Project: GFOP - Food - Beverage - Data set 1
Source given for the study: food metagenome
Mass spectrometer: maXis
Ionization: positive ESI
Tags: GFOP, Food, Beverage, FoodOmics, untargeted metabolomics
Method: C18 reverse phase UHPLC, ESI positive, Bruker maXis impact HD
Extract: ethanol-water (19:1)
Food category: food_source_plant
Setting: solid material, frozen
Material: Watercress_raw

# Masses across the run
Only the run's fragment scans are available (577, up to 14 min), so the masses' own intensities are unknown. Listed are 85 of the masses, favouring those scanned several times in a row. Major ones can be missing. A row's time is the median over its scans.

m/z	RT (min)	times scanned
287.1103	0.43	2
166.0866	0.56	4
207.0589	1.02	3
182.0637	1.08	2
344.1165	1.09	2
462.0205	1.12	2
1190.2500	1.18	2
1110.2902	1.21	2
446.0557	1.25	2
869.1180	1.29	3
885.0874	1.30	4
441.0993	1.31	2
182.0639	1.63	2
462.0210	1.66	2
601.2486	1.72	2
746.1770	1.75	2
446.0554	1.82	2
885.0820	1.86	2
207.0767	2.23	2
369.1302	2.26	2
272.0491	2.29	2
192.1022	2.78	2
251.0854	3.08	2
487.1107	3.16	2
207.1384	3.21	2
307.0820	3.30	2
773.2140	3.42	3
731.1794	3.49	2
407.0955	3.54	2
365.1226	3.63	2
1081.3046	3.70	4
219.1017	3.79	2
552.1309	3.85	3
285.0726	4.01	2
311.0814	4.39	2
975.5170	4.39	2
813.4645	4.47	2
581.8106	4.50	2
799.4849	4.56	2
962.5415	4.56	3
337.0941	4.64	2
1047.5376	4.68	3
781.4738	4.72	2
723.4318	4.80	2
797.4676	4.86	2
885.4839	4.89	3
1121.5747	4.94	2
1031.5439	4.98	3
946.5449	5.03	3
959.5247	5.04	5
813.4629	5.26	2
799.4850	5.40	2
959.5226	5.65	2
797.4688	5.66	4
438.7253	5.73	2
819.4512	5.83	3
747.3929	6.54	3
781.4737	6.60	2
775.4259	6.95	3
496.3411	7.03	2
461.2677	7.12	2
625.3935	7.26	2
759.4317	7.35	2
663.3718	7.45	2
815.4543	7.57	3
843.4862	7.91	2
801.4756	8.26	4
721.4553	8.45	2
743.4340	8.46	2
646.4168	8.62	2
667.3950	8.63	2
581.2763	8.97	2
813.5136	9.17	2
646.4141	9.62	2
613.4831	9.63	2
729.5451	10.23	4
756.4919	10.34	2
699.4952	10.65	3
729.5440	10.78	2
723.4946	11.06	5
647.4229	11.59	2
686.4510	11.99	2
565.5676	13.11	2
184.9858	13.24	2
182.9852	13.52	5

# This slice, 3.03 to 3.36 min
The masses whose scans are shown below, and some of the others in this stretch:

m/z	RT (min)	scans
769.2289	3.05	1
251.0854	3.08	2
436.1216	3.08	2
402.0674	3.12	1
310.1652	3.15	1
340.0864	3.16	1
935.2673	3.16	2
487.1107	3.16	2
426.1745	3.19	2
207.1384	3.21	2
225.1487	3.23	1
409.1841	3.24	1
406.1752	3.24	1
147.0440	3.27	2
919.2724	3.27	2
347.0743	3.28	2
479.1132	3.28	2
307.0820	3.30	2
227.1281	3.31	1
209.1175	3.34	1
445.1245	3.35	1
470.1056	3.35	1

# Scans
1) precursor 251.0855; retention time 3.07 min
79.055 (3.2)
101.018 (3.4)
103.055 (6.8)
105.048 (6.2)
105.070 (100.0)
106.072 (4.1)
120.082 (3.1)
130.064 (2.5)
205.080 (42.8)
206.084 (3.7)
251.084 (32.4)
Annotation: Ion C12H15N2O2S+, likely [M+H]+ of C12H14N2O2S; structure open. Confidence 0.98. Class: Carboxylic acids and derivatives.
Peak formulas, by exact mass: 103.055 C8H7+; 105.048 C3H9N2S+; 105.070 C8H9+; 205.080 C11H13N2S+ (loss of CH2O2); 251.084 C12H15N2O2S+ (precursor)
Candidates for C12H14N2O2S [M+H]+, with the chance of each: O=C(O)C1CSC(NCCc2ccccc2)=N1 (in silico) (0.18); not listed (0.82)

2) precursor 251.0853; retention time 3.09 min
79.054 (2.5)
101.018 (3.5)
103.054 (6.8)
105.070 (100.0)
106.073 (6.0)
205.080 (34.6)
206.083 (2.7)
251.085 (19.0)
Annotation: Ion C12H15N2O2S+, likely [M+H]+ of C12H14N2O2S; structure open. Confidence 0.98. Class: Carboxylic acids and derivatives.
Peak formulas, by exact mass: 103.054 C8H7+; 105.070 C8H9+; 205.080 C11H13N2S+ (loss of CH2O2); 251.085 C12H15N2O2S+ (precursor)
Candidates for C12H14N2O2S [M+H]+, with the chance of each: O=C(O)C1CSC(NCCc2ccccc2)=N1 (in silico) (0.18); not listed (0.82)

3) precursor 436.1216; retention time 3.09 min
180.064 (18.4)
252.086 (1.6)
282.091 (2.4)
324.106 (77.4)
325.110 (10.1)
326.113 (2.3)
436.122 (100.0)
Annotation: Tentative formulas, best first: C16H26N3O7S2+ 0.47.

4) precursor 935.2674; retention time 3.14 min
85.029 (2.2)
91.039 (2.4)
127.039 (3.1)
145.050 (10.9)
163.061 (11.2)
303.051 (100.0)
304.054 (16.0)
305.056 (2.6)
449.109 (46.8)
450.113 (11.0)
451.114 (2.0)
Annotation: The ion is C39H51O26+. Confidence 0.99.
Peak formulas, by exact mass: 145.050 C6H9O4+; 163.061 C6H11O5+; 303.051 C15H11O7+; 449.109 C21H21O11+

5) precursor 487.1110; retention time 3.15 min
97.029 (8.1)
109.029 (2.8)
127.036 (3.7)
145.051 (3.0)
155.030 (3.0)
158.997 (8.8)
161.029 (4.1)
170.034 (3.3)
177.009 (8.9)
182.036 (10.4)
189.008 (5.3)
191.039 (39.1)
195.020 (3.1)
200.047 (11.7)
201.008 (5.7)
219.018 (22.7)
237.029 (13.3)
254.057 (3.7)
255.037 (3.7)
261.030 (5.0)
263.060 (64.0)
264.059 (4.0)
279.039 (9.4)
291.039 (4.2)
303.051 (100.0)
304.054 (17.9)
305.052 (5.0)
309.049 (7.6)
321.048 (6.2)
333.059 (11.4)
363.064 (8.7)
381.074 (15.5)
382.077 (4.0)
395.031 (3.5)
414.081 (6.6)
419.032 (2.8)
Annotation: Tentative formulas, best first: C22H23N4O5S2+ 0.19. Small ions: 97.029 C5H5O2+.

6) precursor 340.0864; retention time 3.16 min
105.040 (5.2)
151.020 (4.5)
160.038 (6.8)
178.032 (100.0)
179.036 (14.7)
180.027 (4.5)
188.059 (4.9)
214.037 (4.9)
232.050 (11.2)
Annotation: No confident match or formula.

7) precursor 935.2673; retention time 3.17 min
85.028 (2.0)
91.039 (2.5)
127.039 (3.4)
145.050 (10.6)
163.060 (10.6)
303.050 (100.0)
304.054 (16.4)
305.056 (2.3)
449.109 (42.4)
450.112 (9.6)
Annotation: The ion is C39H51O26+. Confidence 0.99. Class: Flavonoids.
Peak formulas, by exact mass: 145.050 C6H9O4+; 163.060 C6H11O5+; 303.050 C15H11O7+; 449.109 C21H21O11+

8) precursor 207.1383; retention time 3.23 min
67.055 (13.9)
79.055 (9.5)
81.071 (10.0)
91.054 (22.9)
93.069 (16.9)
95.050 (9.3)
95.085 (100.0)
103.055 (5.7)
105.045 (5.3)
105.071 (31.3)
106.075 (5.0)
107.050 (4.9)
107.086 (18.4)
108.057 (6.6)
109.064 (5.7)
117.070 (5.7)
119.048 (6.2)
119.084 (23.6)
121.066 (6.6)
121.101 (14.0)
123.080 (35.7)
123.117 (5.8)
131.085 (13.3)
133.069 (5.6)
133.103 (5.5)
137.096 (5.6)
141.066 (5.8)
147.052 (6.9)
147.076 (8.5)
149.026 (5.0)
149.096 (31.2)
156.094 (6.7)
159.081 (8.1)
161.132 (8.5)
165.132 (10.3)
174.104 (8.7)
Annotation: Ion C13H19O2+, likely [M+H]+ of C13H18O2; structure open. Confidence 0.81.
Peak formulas, by exact mass: 67.055 C5H7+; 79.055 C6H7+; 81.071 C6H9+; 91.054 C7H7+; 93.069 C7H9+; 95.050 C6H7O+; 95.085 C7H11+; 103.055 C8H7+; 107.050 C7H7O+; 107.086 C8H11+; 109.064 C7H9O+ (loss of C6H10O); 117.070 C9H9+ (loss of C4H10O2); 121.066 C8H9O+ (loss of C5H10O); 121.101 C9H13+ (loss of C4H6O2); 123.080 C8H11O+ (loss of C5H8O); 123.117 C9H15+ (loss of C4H4O2); 131.085 C10H11+ (loss of C3H8O2); 137.096 C9H13O+ (loss of C4H6O); 149.096 C10H13O+ (loss of C3H6O); 159.081 C11H11O+; 161.132 C12H17+ (loss of CH2O2)
Candidates for C13H18O2 [M+H]+, with the chance of each: 4-Oxo-b-ionone, CC(=O)C=CC1=C(C)C(=O)CCC1(C)C (0.06); 3,5,5-trimethyl-4-[(E)-3-oxobut-1-enyl]cyclohex-3-en-1-one, CC(=O)C=CC1=C(C)CC(=O)CC1(C)C (0.04); not listed (0.90)

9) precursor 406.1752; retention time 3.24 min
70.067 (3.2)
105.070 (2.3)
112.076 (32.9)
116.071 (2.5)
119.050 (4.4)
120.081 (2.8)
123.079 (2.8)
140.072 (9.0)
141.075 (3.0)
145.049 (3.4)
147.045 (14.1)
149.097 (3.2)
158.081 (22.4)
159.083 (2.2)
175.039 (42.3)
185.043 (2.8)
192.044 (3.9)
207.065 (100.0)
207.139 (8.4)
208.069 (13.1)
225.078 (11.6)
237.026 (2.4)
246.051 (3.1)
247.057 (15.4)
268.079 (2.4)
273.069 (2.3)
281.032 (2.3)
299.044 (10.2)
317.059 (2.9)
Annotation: Small ions: 158.081 C7H12NO3+, 112.076 C6H10NO+.

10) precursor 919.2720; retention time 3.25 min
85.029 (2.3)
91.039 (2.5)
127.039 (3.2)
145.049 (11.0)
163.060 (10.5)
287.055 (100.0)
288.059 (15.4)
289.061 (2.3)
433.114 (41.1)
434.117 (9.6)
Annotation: Ion C39H51O25+, likely [M+H]+ of C39H50O25; structure open. Confidence 0.94. Class: Flavonoids.
Peak formulas, by exact mass: 145.049 C6H9O4+; 163.060 C6H11O5+; 287.055 C15H11O6+; 433.114 C21H21O10+
Candidates for C39H50O25 [M+H]+, with the chance of each: CC1OC(Oc2cc(O)c3c(=O)c(OC4OC(CO)C(O)C(O)C4OC4OC(CO)C(O)C(O)C4OC4OC(CO)C(O)C(O)C4O)c(-c4ccc(O)cc4)oc3c2)C(O)C(O)C1O (0.08); CC1OC(OCC2OC(Oc3c(-c4ccc(O)cc4)oc4cc(OC5OC(CO)C(O)C(O)C5O)cc(O)c4c3=O)C(O)C(OC3OC(CO)C(O)C(O)C3O)C2O)C(O)C(O)C1O (0.04); not listed (0.88)

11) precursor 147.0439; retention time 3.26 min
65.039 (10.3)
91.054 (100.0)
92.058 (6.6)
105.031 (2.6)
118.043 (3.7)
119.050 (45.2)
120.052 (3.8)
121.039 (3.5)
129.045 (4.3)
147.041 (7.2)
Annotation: The ion is C9H7O2+. Confidence 1.00.
Peak formulas, by exact mass: 65.039 C5H5+ (loss of C4H2O2); 91.054 C7H7+ (loss of C2O2); 119.050 C8H7O+ (loss of CO)

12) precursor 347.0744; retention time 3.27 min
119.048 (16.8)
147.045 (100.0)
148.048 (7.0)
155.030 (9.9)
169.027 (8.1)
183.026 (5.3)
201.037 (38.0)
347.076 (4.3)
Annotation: Ion C15H16NaO8+, likely [M+Na]+ of C15H16O8; structure open. Confidence 0.98.
Peak formulas, by exact mass: 147.045 C9H7O2+; 169.027 C9H6NaO2+; 201.037 C6H10NaO6+; 347.076 C15H16NaO8+ (precursor)

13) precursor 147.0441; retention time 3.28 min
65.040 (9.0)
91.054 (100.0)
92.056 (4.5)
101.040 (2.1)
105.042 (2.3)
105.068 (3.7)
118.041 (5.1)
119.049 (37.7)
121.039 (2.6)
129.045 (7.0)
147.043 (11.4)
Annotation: The ion is C9H7O2+. Confidence 1.00.
Peak formulas, by exact mass: 91.054 C7H7+ (loss of C2O2); 119.049 C8H7O+ (loss of CO); 147.043 C9H7O2+ (precursor)

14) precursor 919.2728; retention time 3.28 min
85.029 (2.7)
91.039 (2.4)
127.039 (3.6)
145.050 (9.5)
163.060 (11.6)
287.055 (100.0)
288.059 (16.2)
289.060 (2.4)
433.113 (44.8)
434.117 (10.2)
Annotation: Ion C39H51O25+, likely [M+H]+ of C39H50O25; structure open. Confidence 0.94. Class: Flavonoids.
Peak formulas, by exact mass: 145.050 C6H9O4+; 163.060 C6H11O5+; 287.055 C15H11O6+; 433.113 C21H21O10+
Candidates for C39H50O25 [M+H]+, with the chance of each: CC1OC(Oc2cc(O)c3c(=O)c(OC4OC(CO)C(O)C(O)C4OC4OC(CO)C(O)C(O)C4OC4OC(CO)C(O)C(O)C4O)c(-c4ccc(O)cc4)oc3c2)C(O)C(O)C1O (0.08); CC1OC(OCC2OC(Oc3c(-c4ccc(O)cc4)oc4cc(OC5OC(CO)C(O)C(O)C5O)cc(O)c4c3=O)C(O)C(OC3OC(CO)C(O)C(O)C3O)C2O)C(O)C(O)C1O (0.04); not listed (0.88)

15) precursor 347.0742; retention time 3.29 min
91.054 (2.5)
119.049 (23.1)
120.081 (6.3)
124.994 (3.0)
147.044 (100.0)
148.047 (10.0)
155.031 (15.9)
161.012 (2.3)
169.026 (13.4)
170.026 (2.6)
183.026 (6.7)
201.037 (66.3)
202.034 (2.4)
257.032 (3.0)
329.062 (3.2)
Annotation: Ion C15H16NaO8+, likely [M+Na]+ of C15H16O8; structure open. Confidence 0.98. Class: Cinnamic acids and derivatives.
Peak formulas, by exact mass: 119.049 C8H7O+; 147.044 C9H7O2+; 155.031 C5H8NaO4+; 169.026 C9H6NaO2+; 183.026 C6H8NaO5+; 201.037 C6H10NaO6+

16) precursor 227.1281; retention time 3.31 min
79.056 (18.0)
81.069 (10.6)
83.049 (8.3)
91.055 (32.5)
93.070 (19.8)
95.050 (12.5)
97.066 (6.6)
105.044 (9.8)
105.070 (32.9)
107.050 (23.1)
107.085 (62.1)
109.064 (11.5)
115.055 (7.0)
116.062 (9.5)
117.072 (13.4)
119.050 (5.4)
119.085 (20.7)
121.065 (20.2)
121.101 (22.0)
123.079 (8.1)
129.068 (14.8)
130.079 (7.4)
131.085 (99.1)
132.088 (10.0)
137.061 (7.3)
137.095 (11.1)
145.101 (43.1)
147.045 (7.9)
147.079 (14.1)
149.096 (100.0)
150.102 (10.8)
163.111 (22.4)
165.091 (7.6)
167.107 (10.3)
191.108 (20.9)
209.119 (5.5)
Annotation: Neutral formula C12H18O4 ([M+H]+); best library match 12-hydroxyjasmonic acid, SMILES O=C(O)CC1CCC(=O)C1CC=CCCO.
Peak formulas, by exact mass: 81.069 C6H9+; 83.049 C5H7O+; 91.055 C7H7+; 93.070 C7H9+; 95.050 C6H7O+; 105.070 C8H9+; 107.050 C7H7O+; 107.085 C8H11+; 115.055 C9H7+; 119.085 C9H11+; 121.065 C8H9O+; 121.101 C9H13+; 131.085 C10H11+; 145.101 C11H13+; 149.096 C10H13O+ (loss of C2H6O3); 165.091 C10H13O2+ (loss of C2H6O2); 167.107 C10H15O2+ (loss of C2H4O2); 191.108 C12H15O2+ (loss of 2 H2O)

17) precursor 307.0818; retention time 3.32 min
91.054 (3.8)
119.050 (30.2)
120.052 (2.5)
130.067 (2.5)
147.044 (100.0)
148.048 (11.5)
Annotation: Tentative composition C15H15O7+. Confidence 0.86. Class: Cinnamic acids and derivatives.
Peak formulas, by exact mass: 119.050 C8H7O+; 147.044 C9H7O2+

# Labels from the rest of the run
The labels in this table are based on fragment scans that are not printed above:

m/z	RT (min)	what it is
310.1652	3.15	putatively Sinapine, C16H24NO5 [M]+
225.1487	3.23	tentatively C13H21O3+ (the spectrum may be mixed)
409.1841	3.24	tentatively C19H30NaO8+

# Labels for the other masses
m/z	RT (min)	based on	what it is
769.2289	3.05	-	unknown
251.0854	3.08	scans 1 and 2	probably C12H14N2O2S [M+H]+
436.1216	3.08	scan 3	unknown
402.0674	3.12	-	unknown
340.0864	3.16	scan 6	unknown
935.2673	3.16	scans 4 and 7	C39H51O26+
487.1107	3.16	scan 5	unknown
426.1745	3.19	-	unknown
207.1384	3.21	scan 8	probably C13H18O2 [M+H]+
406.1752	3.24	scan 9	unknown
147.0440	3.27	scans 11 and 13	C9H7O2+
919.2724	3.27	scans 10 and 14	probably C39H50O25 [M+H]+
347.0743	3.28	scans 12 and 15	probably C15H16O8 [M+Na]+
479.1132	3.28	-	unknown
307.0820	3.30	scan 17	tentatively C15H15O7+
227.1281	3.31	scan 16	putatively 12-hydroxyjasmonic acid, C12H18O4 [M+H]+
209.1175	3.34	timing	probably [M+H-H2O]+ of the molecule that gives 227.1281 (putatively 12-hydroxyjasmonic acid)
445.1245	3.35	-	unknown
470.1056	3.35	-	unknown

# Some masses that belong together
- At 3.31 min, 2 masses probably come from one molecule, putatively 12-hydroxyjasmonic acid (C12H18O4): 227.1281 [M+H]+ and 209.1175 [M+H-H2O]+.